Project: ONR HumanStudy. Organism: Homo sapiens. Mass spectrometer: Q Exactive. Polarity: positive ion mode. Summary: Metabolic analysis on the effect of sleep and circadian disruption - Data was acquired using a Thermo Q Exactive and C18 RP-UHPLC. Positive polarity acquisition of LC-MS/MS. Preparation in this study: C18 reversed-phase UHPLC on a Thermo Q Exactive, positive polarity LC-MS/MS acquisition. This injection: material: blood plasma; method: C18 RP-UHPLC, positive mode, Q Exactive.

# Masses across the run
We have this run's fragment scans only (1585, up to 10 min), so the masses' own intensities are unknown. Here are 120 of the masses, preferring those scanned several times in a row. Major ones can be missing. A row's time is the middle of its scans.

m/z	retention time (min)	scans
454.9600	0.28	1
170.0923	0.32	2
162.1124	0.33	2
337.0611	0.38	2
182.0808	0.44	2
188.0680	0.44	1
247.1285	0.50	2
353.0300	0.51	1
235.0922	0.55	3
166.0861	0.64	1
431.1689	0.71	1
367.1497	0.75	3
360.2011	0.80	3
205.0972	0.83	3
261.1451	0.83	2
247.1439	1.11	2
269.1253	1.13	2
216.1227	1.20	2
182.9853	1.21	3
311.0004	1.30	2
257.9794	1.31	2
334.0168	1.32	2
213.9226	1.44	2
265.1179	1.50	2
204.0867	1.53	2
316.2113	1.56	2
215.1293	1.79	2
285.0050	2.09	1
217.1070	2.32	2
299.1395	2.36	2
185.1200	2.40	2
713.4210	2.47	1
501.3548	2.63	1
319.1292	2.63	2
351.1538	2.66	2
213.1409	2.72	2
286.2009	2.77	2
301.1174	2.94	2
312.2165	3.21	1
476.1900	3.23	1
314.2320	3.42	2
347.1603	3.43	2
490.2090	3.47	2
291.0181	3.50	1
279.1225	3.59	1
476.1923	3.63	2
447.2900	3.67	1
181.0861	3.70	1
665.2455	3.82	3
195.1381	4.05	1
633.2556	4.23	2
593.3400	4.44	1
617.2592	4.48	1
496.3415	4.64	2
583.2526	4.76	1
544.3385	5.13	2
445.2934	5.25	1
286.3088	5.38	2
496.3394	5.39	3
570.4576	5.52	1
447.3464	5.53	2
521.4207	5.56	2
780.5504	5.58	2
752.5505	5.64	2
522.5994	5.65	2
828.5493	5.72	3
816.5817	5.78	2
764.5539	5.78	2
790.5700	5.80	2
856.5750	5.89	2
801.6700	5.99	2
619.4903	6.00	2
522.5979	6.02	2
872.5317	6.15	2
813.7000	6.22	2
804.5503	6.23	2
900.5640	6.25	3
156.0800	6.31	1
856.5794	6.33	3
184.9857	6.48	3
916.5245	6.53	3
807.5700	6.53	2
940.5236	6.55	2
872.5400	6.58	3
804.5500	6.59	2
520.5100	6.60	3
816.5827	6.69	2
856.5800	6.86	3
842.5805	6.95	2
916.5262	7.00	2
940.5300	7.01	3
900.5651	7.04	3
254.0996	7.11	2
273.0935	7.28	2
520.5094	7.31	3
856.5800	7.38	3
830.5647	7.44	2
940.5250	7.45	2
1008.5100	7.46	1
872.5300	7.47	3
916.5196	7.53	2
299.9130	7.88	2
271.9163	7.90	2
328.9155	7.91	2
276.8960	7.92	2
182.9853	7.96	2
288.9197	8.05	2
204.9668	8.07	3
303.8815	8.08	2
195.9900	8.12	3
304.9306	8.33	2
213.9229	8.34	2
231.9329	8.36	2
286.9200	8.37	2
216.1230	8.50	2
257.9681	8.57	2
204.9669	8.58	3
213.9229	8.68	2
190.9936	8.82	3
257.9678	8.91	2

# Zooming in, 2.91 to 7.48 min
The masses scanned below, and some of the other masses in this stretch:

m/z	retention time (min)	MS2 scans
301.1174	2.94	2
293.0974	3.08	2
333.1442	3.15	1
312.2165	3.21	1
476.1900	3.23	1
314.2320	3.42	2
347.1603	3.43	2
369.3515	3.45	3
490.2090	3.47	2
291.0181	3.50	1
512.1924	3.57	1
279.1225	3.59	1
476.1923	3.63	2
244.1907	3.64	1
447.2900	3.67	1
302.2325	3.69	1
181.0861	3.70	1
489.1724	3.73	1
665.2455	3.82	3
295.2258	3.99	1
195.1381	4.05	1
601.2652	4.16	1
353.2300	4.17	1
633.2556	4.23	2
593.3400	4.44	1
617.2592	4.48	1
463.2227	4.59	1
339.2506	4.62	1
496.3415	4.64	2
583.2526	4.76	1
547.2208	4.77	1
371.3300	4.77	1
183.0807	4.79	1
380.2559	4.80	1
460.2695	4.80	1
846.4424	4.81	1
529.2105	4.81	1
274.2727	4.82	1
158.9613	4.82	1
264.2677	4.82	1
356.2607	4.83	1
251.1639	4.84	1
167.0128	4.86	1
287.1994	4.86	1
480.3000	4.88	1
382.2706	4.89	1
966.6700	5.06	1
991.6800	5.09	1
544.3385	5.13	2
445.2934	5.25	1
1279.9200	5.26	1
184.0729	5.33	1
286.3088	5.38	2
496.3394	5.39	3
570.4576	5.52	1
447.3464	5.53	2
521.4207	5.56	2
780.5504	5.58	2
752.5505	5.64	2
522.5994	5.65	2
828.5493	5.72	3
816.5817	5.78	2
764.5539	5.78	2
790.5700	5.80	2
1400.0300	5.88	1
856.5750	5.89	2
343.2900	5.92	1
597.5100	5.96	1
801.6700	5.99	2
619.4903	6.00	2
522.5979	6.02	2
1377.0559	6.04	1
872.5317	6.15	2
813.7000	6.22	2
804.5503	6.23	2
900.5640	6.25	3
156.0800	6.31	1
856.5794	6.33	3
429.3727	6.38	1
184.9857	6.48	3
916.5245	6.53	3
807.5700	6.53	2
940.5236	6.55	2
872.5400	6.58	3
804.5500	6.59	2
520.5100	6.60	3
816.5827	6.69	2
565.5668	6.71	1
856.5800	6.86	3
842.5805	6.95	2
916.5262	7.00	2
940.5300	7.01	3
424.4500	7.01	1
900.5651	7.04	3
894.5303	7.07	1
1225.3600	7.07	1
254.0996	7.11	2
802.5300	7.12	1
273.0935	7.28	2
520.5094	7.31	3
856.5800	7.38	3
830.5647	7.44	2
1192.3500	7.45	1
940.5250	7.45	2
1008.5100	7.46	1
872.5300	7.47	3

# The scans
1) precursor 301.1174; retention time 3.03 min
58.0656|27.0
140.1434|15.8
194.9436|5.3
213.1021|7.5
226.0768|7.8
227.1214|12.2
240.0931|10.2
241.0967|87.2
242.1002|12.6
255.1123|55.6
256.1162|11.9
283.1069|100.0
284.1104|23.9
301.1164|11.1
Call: Likely formula C16H16N2O4 ([M+H]+, ion C16H17N2O4+). Confidence 0.95.
Peaks: m/z 301.1164 C16H17N2O4+ precursor; m/z 283.1069 C16H15N2O3+ (loss of H2O); m/z 255.1123 C15H15N2O2+ (loss of CH2O2); m/z 241.0967 C14H13N2O2+ (loss of C2H4O2); m/z 213.1021 C13H13N2O+ (loss of C3H4O3); m/z 58.0656 C3H8N+

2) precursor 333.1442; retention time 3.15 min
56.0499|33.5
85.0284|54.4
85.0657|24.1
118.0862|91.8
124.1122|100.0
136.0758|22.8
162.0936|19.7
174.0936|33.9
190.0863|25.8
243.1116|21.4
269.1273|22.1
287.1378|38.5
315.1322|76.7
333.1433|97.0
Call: Formula only (level 4): C17H20N2O5, [M+H]+.
Peaks: m/z 333.1433 C17H21N2O5+ precursor; m/z 315.1322 C17H19N2O4+ (loss of H2O); m/z 287.1378 C16H19N2O3+ (loss of CH2O2); m/z 269.1273 C16H17N2O2+ (loss of CH2O2 + H2O); m/z 243.1116 C14H15N2O2+ (loss of C3H6O3); m/z 190.0863 C11H12NO2+; m/z 136.0758 C8H10NO+; m/z 124.1122 C8H14N+; m/z 118.0862 C5H12NO2+; m/z 85.0657 C5H9O+; m/z 85.0284 C4H5O2+; m/z 56.0499 C3H6N+

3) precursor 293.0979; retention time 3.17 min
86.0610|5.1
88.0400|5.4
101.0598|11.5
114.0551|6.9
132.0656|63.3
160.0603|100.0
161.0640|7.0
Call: [M+H]+, C10H16N2O8, N(CCN(CC(=O)O)CC(=O)O)(CC(=O)O)CC(=O)O, EDTA [level 2].
Peaks: m/z 160.0603 C6H10NO4+; m/z 132.0656 C5H10NO3+; m/z 114.0551 C5H8NO2+; m/z 88.0400 C3H6NO2+; m/z 86.0610 C4H8NO+

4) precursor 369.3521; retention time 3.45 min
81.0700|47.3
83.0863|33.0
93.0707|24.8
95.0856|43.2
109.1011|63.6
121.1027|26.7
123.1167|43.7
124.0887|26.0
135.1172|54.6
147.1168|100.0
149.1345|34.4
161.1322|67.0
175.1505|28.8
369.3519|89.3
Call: Composition C27H45+; not identified further. Confidence 1.00. Class: Steroids and steroid derivatives.
Peaks: m/z 369.3519 C27H45+ precursor; m/z 161.1322 C12H17+; m/z 147.1168 C11H15+; m/z 135.1172 C10H15+; m/z 123.1167 C9H15+; m/z 109.1011 C8H13+; m/z 95.0856 C7H11+; m/z 93.0707 C7H9+; m/z 83.0863 C6H11+; m/z 81.0700 C6H9+

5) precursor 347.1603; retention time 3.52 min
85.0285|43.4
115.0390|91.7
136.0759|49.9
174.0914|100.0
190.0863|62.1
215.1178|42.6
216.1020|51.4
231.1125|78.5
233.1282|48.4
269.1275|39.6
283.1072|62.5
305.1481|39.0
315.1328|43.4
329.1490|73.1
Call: Likely formula C18H22N2O5 ([M+H]+, ion C18H23N2O5+). Confidence 0.86.
Peaks: m/z 329.1490 C18H21N2O4+ (loss of H2O); m/z 315.1328 C17H19N2O4+ (loss of CH4O); m/z 305.1481 C16H21N2O4+ (loss of C2H2O); m/z 283.1072 C16H15N2O3+; m/z 269.1275 C16H17N2O2+ (loss of C2H6O3); m/z 233.1282 C13H17N2O2+; m/z 231.1125 C13H15N2O2+; m/z 216.1020 C13H14NO2+; m/z 215.1178 C13H15N2O+; m/z 190.0863 C11H12NO2+; m/z 174.0914 C11H12NO+; m/z 136.0759 C8H10NO+; m/z 115.0390 C5H7O3+; m/z 85.0285 C4H5O2+

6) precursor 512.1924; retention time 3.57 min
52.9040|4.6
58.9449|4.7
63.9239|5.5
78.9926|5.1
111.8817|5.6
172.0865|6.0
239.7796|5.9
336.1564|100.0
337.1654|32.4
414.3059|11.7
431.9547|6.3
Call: Likely formula C25H31NO9 ([M+Na]+, ion C25H31NNaO9+). This ion alone may not settle the call. Confidence 0.76.
Peaks: m/z 337.1654 C18H25O6+; m/z 336.1564 C19H23NNaO3+

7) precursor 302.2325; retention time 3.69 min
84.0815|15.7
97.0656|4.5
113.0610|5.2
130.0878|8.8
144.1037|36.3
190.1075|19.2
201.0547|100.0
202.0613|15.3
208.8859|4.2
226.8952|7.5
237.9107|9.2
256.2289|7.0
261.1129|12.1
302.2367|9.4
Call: Best ion formula, uncertain: C16H32NO4+. Much of the strong signal is not assigned to this ion.

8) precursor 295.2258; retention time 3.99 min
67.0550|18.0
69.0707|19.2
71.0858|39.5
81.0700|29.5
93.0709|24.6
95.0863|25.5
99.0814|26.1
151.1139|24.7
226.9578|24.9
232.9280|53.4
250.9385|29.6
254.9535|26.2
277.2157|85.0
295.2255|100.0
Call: Composition C18H31O3+; not identified further. Confidence 1.00.
Peaks: m/z 295.2255 C18H31O3+ precursor; m/z 277.2157 C18H29O2+ (loss of H2O); m/z 99.0814 C6H11O+; m/z 95.0863 C7H11+; m/z 93.0709 C7H9+; m/z 81.0700 C6H9+; m/z 71.0858 C5H11+; m/z 69.0707 C5H9+; m/z 67.0550 C5H7+

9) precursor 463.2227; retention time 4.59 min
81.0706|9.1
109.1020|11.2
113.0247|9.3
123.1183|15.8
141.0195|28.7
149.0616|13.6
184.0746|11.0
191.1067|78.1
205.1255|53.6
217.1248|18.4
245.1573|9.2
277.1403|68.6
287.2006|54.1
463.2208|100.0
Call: Tentatively tirofiban, CCCCS(=O)(=O)NC(Cc1ccc(OCCCCC2CCNCC2)cc1)C(=O)O or a related isomer (C22H36N2O5S, [M+Na]+). This ion alone may not settle the call. Confidence 0.60.
Peaks: m/z 463.2208 C22H36N2NaO5S+ precursor; m/z 287.2006 C19H27O2+; m/z 277.1403 C14H22NaO4+; m/z 245.1573 C13H25O2S+; m/z 217.1248 C11H21O2S+; m/z 205.1255 C10H21O2S+; m/z 191.1067 C12H15O2+; m/z 141.0195 C7H4NNaO+•; m/z 109.1020 C8H13+; m/z 81.0706 C6H9+

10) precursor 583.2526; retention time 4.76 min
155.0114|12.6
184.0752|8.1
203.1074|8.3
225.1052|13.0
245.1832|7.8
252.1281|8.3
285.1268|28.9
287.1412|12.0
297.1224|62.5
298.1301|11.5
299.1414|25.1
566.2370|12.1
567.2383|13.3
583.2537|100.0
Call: Best ion formula, uncertain: C33H35N4O6+. Confidence 0.71.
Peaks: m/z 583.2537 C33H35N4O6+ precursor; m/z 567.2383 C33H33N3O6+•; m/z 298.1301 C14H20NO6+; m/z 297.1224 C17H17N2O3+; m/z 285.1268 C21H17O+; m/z 203.1074 C13H15O2+; m/z 184.0752 C12H10NO+
Candidates for C33H34N4O6 [M+H]+, with the chance of each: C=CC1=C(C)C(=O)NC1=Cc1[nH]c(Cc2[nH]c3c(c2CCC(=O)O)C(C)C2=C(C=C)C(=O)NC2=C3)c(CCC(=O)O)c1C 11%; C=Cc1c(C=C2NC(=O)C(CCC(=O)O)=C2C)[nH]c(C=c2[nH]c(=CC3=NC(=O)C(CCC(=O)O)=C3C)c(C)c2C=C)c1C 8%; not listed 81%

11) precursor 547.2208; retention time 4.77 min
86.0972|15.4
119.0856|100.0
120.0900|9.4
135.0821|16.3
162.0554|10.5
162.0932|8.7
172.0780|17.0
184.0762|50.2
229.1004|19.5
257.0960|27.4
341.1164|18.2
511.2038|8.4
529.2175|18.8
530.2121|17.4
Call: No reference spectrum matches. No confident formula. Fragments with one fitting formula: 119.0856 C9H11+, 86.0972 C5H12N+.

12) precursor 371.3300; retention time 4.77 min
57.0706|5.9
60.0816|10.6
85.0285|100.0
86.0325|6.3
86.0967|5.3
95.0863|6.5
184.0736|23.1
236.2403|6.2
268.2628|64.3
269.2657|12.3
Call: Likely formula C21H43N2O3 ([M]+, ion C21H43N2O3+). Confidence 0.71.
Peaks: m/z 268.2628 C17H34NO+; m/z 95.0863 C7H11+; m/z 86.0967 C5H12N+; m/z 85.0285 C4H5O2+; m/z 60.0816 C3H10N+; m/z 57.0706 C4H9+

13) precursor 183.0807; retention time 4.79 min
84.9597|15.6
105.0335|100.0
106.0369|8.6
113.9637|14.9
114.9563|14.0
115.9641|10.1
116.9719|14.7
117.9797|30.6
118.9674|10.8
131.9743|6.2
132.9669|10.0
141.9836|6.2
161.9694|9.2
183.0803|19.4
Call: Likely Benzophenone, O=C(c1ccccc1)c1ccccc1 (C13H10O, [M+H]+).

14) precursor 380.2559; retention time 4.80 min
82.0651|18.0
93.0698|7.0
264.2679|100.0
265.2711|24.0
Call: Likely the lipid SPBP 18:1;O2 (C18H38NO5P, [M+H]+).

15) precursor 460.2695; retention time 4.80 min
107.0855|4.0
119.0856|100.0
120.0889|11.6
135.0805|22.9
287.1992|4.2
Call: Best ion formula, uncertain: C26H38NO6+. A better scan would help confirm this. Confidence 0.81.
Peaks: m/z 287.1992 C19H27O2+; m/z 135.0805 C9H11O+; m/z 119.0856 C9H11+; m/z 107.0855 C8H11+

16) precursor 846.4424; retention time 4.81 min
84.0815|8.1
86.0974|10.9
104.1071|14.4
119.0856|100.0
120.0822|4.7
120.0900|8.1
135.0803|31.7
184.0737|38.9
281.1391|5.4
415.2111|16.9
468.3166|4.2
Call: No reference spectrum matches. No confident formula. Fragments with one fitting formula: 119.0856 C9H11+, 104.1071 C5H14NO+, 86.0974 C5H12N+, 84.0815 C5H10N+.

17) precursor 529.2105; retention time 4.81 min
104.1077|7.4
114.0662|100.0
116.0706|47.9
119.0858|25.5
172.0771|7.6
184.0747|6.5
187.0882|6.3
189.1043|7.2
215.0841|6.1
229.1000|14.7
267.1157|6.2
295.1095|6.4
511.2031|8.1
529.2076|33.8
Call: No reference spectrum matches. No confident formula. Fragments with one fitting formula: 119.0858 C9H11+, 116.0706 C5H10NO2+, 104.1077 C5H14NO+.

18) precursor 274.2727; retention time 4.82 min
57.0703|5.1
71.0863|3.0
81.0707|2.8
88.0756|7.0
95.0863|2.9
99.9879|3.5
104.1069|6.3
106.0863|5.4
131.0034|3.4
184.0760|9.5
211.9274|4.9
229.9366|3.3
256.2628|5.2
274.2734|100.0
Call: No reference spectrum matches. No confident formula. Mass differences fit H2O to 256.2628. Fragments with one fitting formula: 106.0863 C4H12NO2+, 104.1069 C5H14NO+, 88.0756 C4H10NO+, 71.0863 C5H11+, 57.0703 C4H9+.

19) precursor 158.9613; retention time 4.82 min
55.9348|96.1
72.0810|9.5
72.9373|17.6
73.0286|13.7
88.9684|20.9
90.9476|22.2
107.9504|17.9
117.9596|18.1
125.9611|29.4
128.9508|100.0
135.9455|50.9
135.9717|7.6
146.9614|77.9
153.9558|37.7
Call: Likely salt cluster ion. Confidence 0.80.

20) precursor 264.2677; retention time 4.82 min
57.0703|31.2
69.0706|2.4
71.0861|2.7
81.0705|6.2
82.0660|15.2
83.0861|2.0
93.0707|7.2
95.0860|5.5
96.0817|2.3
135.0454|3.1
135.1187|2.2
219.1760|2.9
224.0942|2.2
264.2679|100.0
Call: Composition C18H34N+; not identified further. A better scan would help confirm this. Confidence 0.93.
Peaks: m/z 264.2679 C18H34N+ precursor; m/z 96.0817 C6H10N+; m/z 95.0860 C7H11+; m/z 93.0707 C7H9+; m/z 83.0861 C6H11+; m/z 82.0660 C5H8N+; m/z 81.0705 C6H9+; m/z 71.0861 C5H11+; m/z 69.0706 C5H9+; m/z 57.0703 C4H9+

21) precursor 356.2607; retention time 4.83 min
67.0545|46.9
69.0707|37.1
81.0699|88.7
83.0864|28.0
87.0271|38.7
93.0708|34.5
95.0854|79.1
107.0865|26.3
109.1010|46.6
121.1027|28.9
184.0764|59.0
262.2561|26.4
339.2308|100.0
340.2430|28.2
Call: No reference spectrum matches. Formula candidates: C23H34NO2+, score 0.34. Fragments with one fitting formula: 109.1010 C8H13+, 107.0865 C8H11+, 95.0854 C7H11+, 93.0708 C7H9+, 83.0864 C6H11+, 81.0699 C6H9+, 69.0707 C5H9+, 67.0545 C5H7+.

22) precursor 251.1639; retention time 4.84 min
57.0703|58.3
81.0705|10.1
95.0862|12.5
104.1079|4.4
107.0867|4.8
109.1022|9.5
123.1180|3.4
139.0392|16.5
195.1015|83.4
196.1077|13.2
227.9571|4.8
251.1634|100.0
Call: Tentatively 3,5-Di-Tert-Butyl-4-Hydroxybenzoic Acid, CC(C)(C)c1cc(C(=O)O)cc(C(C)(C)C)c1O (C15H22O3, [M+H]+). Confidence 0.68. Class: Benzene and substituted derivatives.
Peaks: m/z 251.1634 C15H23O3+ precursor; m/z 195.1015 C11H15O3+ (loss of C4H8); m/z 139.0392 C7H7O3+; m/z 109.1022 C8H13+; m/z 95.0862 C7H11+; m/z 81.0705 C6H9+; m/z 57.0703 C4H9+
Candidates for C15H22O3 [M+H]+, with the chance of each: 3,5-Di-Tert-Butyl-4-Hydroxybenzoic Acid, CC(C)(C)c1cc(C(=O)O)cc(C(C)(C)C)c1O 68%; not listed 32%

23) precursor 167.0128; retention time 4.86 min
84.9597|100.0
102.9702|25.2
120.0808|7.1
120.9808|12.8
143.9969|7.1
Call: Likely inorganic or metal-containing ion. Confidence 0.80.

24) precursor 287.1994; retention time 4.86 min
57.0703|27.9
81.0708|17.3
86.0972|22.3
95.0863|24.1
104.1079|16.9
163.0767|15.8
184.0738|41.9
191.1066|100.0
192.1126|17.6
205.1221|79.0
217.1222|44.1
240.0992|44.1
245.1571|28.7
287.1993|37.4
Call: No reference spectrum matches. No confident formula. Fragments with one fitting formula: 104.1079 C5H14NO+, 95.0863 C7H11+, 86.0972 C5H12N+, 81.0708 C6H9+, 57.0703 C4H9+.

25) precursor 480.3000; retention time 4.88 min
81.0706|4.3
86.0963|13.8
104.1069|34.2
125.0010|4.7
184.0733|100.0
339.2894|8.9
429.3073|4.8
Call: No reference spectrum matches. No confident formula. Fragments with one fitting formula: 104.1069 C5H14NO+, 86.0963 C5H12N+.

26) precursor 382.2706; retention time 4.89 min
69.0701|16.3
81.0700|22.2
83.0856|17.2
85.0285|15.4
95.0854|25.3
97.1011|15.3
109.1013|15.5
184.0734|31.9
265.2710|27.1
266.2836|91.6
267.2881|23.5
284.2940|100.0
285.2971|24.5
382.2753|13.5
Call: Tentatively the lipid SPBP 18:0;O2 (C18H40NO5P, [M+H]+). Confidence 0.64.
Peaks: m/z 382.2753 C18H41NO5P+ precursor; m/z 284.2940 C18H38NO+ (loss of H3PO4); m/z 184.0734 C5H15NO4P+; m/z 109.1013 C8H13+; m/z 97.1011 C7H13+; m/z 95.0854 C7H11+; m/z 85.0285 C4H5O2+; m/z 83.0856 C6H11+; m/z 81.0700 C6H9+; m/z 69.0701 C5H9+

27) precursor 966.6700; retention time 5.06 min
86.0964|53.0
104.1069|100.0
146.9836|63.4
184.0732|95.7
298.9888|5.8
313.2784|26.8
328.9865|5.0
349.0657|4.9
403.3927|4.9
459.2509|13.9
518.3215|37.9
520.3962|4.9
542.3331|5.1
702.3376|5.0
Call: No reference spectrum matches. No confident formula. Fragments with one fitting formula: 104.1069 C5H14NO+, 86.0964 C5H12N+.

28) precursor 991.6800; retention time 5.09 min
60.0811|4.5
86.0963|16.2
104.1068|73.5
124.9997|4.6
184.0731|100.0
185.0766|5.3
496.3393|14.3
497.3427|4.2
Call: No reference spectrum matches. No confident formula. Fragments with one fitting formula: 104.1068 C5H14NO+, 86.0963 C5H12N+.

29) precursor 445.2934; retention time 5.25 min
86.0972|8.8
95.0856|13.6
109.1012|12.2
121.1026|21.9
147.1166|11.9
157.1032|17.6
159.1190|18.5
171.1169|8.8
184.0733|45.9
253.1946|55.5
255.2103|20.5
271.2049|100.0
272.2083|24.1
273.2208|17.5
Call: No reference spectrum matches. No confident formula. Fragments with one fitting formula: 171.1169 C13H15+, 147.1166 C11H15+, 109.1012 C8H13+, 95.0856 C7H11+, 86.0972 C5H12N+.

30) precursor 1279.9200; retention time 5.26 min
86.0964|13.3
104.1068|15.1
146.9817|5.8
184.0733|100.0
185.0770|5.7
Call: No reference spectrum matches. No confident formula. Fragments with one fitting formula: 104.1068 C5H14NO+, 86.0964 C5H12N+.

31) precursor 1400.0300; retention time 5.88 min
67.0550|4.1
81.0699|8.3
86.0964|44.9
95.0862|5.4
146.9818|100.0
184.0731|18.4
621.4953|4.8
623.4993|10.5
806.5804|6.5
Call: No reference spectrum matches. No confident formula. Fragments with one fitting formula: 95.0862 C7H11+, 86.0964 C5H12N+, 81.0699 C6H9+.

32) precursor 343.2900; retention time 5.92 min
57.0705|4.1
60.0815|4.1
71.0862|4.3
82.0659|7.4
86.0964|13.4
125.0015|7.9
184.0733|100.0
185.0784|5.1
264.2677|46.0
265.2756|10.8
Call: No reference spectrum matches. No confident formula. Fragments with one fitting formula: 86.0964 C5H12N+, 82.0659 C5H8N+.

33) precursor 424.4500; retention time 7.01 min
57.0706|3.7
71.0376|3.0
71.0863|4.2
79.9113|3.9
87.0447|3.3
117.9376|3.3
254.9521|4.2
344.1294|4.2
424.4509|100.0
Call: Best ion formula, uncertain: C28H58NO+. A better scan would help confirm this.

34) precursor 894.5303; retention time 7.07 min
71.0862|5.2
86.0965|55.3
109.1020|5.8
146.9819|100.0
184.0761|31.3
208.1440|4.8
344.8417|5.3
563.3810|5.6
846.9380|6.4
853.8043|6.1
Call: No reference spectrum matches. No confident formula. Fragments with one fitting formula: 109.1020 C8H13+, 86.0965 C5H12N+, 71.0862 C5H11+.

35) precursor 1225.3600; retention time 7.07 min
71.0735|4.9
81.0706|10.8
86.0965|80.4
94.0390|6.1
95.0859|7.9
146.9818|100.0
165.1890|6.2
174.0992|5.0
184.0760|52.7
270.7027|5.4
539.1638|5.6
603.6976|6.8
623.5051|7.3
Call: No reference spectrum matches. No confident formula. Fragments with one fitting formula: 95.0859 C7H11+, 86.0965 C5H12N+, 81.0706 C6H9+.

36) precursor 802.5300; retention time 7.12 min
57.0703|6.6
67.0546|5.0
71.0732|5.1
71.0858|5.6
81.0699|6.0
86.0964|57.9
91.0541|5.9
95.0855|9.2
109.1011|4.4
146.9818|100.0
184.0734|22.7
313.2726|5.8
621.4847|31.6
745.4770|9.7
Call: Likely formula C44H78NO8P ([M+Na]+, ion C44H78NNaO8P+). A better scan would help confirm this. Confidence 0.78.
Peaks: m/z 745.4770 C41H71NaO8P+ (loss of C3H7N); m/z 313.2726 C19H37O3+; m/z 146.9818 C2H5NaO4P+; m/z 109.1011 C8H13+; m/z 95.0855 C7H11+; m/z 91.0541 C7H7+; m/z 86.0964 C5H12N+; m/z 81.0699 C6H9+; m/z 71.0858 C5H11+; m/z 67.0546 C5H7+; m/z 57.0703 C4H9+

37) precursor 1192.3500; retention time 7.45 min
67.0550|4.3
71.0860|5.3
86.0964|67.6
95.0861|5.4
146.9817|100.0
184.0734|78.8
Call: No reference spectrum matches. No confident formula. Fragments with one fitting formula: 95.0861 C7H11+, 86.0964 C5H12N+, 71.0860 C5H11+.

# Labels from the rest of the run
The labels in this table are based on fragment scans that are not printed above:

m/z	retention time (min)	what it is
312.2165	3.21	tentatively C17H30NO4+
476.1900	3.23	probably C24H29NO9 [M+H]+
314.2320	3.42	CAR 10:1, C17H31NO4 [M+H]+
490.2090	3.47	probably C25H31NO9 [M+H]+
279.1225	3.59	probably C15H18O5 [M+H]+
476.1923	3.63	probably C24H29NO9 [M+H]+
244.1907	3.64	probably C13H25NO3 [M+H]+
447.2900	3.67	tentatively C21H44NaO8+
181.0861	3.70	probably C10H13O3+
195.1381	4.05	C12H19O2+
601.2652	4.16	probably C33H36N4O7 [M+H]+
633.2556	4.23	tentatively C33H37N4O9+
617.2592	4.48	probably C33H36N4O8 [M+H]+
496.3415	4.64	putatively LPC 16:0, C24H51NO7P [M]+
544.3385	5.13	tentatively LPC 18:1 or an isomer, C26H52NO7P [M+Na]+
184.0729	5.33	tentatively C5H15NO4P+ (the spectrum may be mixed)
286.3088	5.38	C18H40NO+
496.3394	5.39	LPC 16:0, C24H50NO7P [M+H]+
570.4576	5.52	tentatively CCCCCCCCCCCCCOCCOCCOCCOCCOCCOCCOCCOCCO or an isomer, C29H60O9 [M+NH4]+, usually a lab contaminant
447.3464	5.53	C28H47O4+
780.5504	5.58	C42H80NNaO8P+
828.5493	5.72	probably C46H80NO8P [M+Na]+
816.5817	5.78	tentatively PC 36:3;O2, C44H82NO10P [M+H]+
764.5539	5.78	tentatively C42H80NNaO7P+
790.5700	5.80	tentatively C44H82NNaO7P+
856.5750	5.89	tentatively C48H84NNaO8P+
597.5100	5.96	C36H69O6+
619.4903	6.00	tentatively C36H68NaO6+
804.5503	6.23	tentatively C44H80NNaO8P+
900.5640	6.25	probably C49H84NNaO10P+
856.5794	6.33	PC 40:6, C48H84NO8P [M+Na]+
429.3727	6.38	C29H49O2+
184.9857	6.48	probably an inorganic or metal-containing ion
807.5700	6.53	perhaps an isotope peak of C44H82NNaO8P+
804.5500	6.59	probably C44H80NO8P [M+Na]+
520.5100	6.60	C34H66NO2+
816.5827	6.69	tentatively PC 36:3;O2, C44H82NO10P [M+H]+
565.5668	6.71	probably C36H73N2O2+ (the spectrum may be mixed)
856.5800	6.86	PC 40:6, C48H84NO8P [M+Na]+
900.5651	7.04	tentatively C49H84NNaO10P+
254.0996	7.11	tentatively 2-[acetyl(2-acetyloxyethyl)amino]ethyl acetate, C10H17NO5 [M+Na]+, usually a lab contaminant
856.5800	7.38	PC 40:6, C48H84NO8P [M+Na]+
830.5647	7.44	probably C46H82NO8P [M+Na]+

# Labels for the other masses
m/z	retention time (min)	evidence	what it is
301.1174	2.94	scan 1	probably C16H16N2O4 [M+H]+
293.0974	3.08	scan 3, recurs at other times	putatively EDTA, C10H16N2O8 [M+H]+, usually a lab contaminant (perhaps background, or a peak's tail)
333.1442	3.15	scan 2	probably C17H20N2O5 [M+H]+
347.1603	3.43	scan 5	probably C18H22N2O5 [M+H]+
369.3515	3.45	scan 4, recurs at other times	C27H45+ (perhaps background, or a peak's tail)
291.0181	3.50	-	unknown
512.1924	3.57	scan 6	probably C25H31NO9 [M+Na]+
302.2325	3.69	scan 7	tentatively C16H32NO4+ (the spectrum may be mixed)
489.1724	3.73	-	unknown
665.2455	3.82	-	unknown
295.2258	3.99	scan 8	C18H31O3+
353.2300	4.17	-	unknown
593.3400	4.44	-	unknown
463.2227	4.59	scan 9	tentatively tirofiban or an isomer, C22H36N2O5S [M+Na]+
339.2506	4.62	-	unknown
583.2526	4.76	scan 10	tentatively C33H35N4O6+
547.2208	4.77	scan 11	unknown
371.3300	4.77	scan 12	probably C21H43N2O3 [M]+
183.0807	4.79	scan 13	likely Benzophenone, C13H10O [M+H]+, usually a lab contaminant
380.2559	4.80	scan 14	likely SPBP 18:1;O2, C18H38NO5P [M+H]+
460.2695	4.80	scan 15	tentatively C26H38NO6+
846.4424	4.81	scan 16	unknown
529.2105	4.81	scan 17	unknown
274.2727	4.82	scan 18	unknown
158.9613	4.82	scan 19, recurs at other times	probably a salt cluster ion (perhaps background, or a peak's tail)
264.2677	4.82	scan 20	probably C18H34N+
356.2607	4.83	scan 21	unknown
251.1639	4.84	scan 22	tentatively 3,5-Di-Tert-Butyl-4-Hydroxybenzoic Acid, C15H22O3 [M+H]+, usually a lab contaminant
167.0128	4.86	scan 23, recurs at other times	probably an inorganic or metal-containing ion (perhaps background, or a peak's tail)
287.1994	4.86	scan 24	unknown
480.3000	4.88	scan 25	unknown
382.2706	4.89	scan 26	tentatively SPBP 18:0;O2, C18H40NO5P [M+H]+
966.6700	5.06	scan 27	unknown
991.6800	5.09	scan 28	unknown
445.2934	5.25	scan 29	unknown
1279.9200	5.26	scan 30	unknown
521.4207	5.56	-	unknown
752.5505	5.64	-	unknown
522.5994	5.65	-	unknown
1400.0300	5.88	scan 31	unknown
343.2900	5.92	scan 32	unknown
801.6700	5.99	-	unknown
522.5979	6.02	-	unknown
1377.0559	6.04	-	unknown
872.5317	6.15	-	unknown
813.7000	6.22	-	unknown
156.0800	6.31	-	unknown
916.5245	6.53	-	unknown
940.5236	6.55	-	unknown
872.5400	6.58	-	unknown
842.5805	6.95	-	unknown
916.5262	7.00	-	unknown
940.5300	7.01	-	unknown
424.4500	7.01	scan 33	tentatively C28H58NO+
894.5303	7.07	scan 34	unknown
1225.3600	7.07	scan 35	unknown
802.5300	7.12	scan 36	probably C44H78NO8P [M+Na]+
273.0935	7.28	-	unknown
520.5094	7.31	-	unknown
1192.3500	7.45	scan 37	unknown
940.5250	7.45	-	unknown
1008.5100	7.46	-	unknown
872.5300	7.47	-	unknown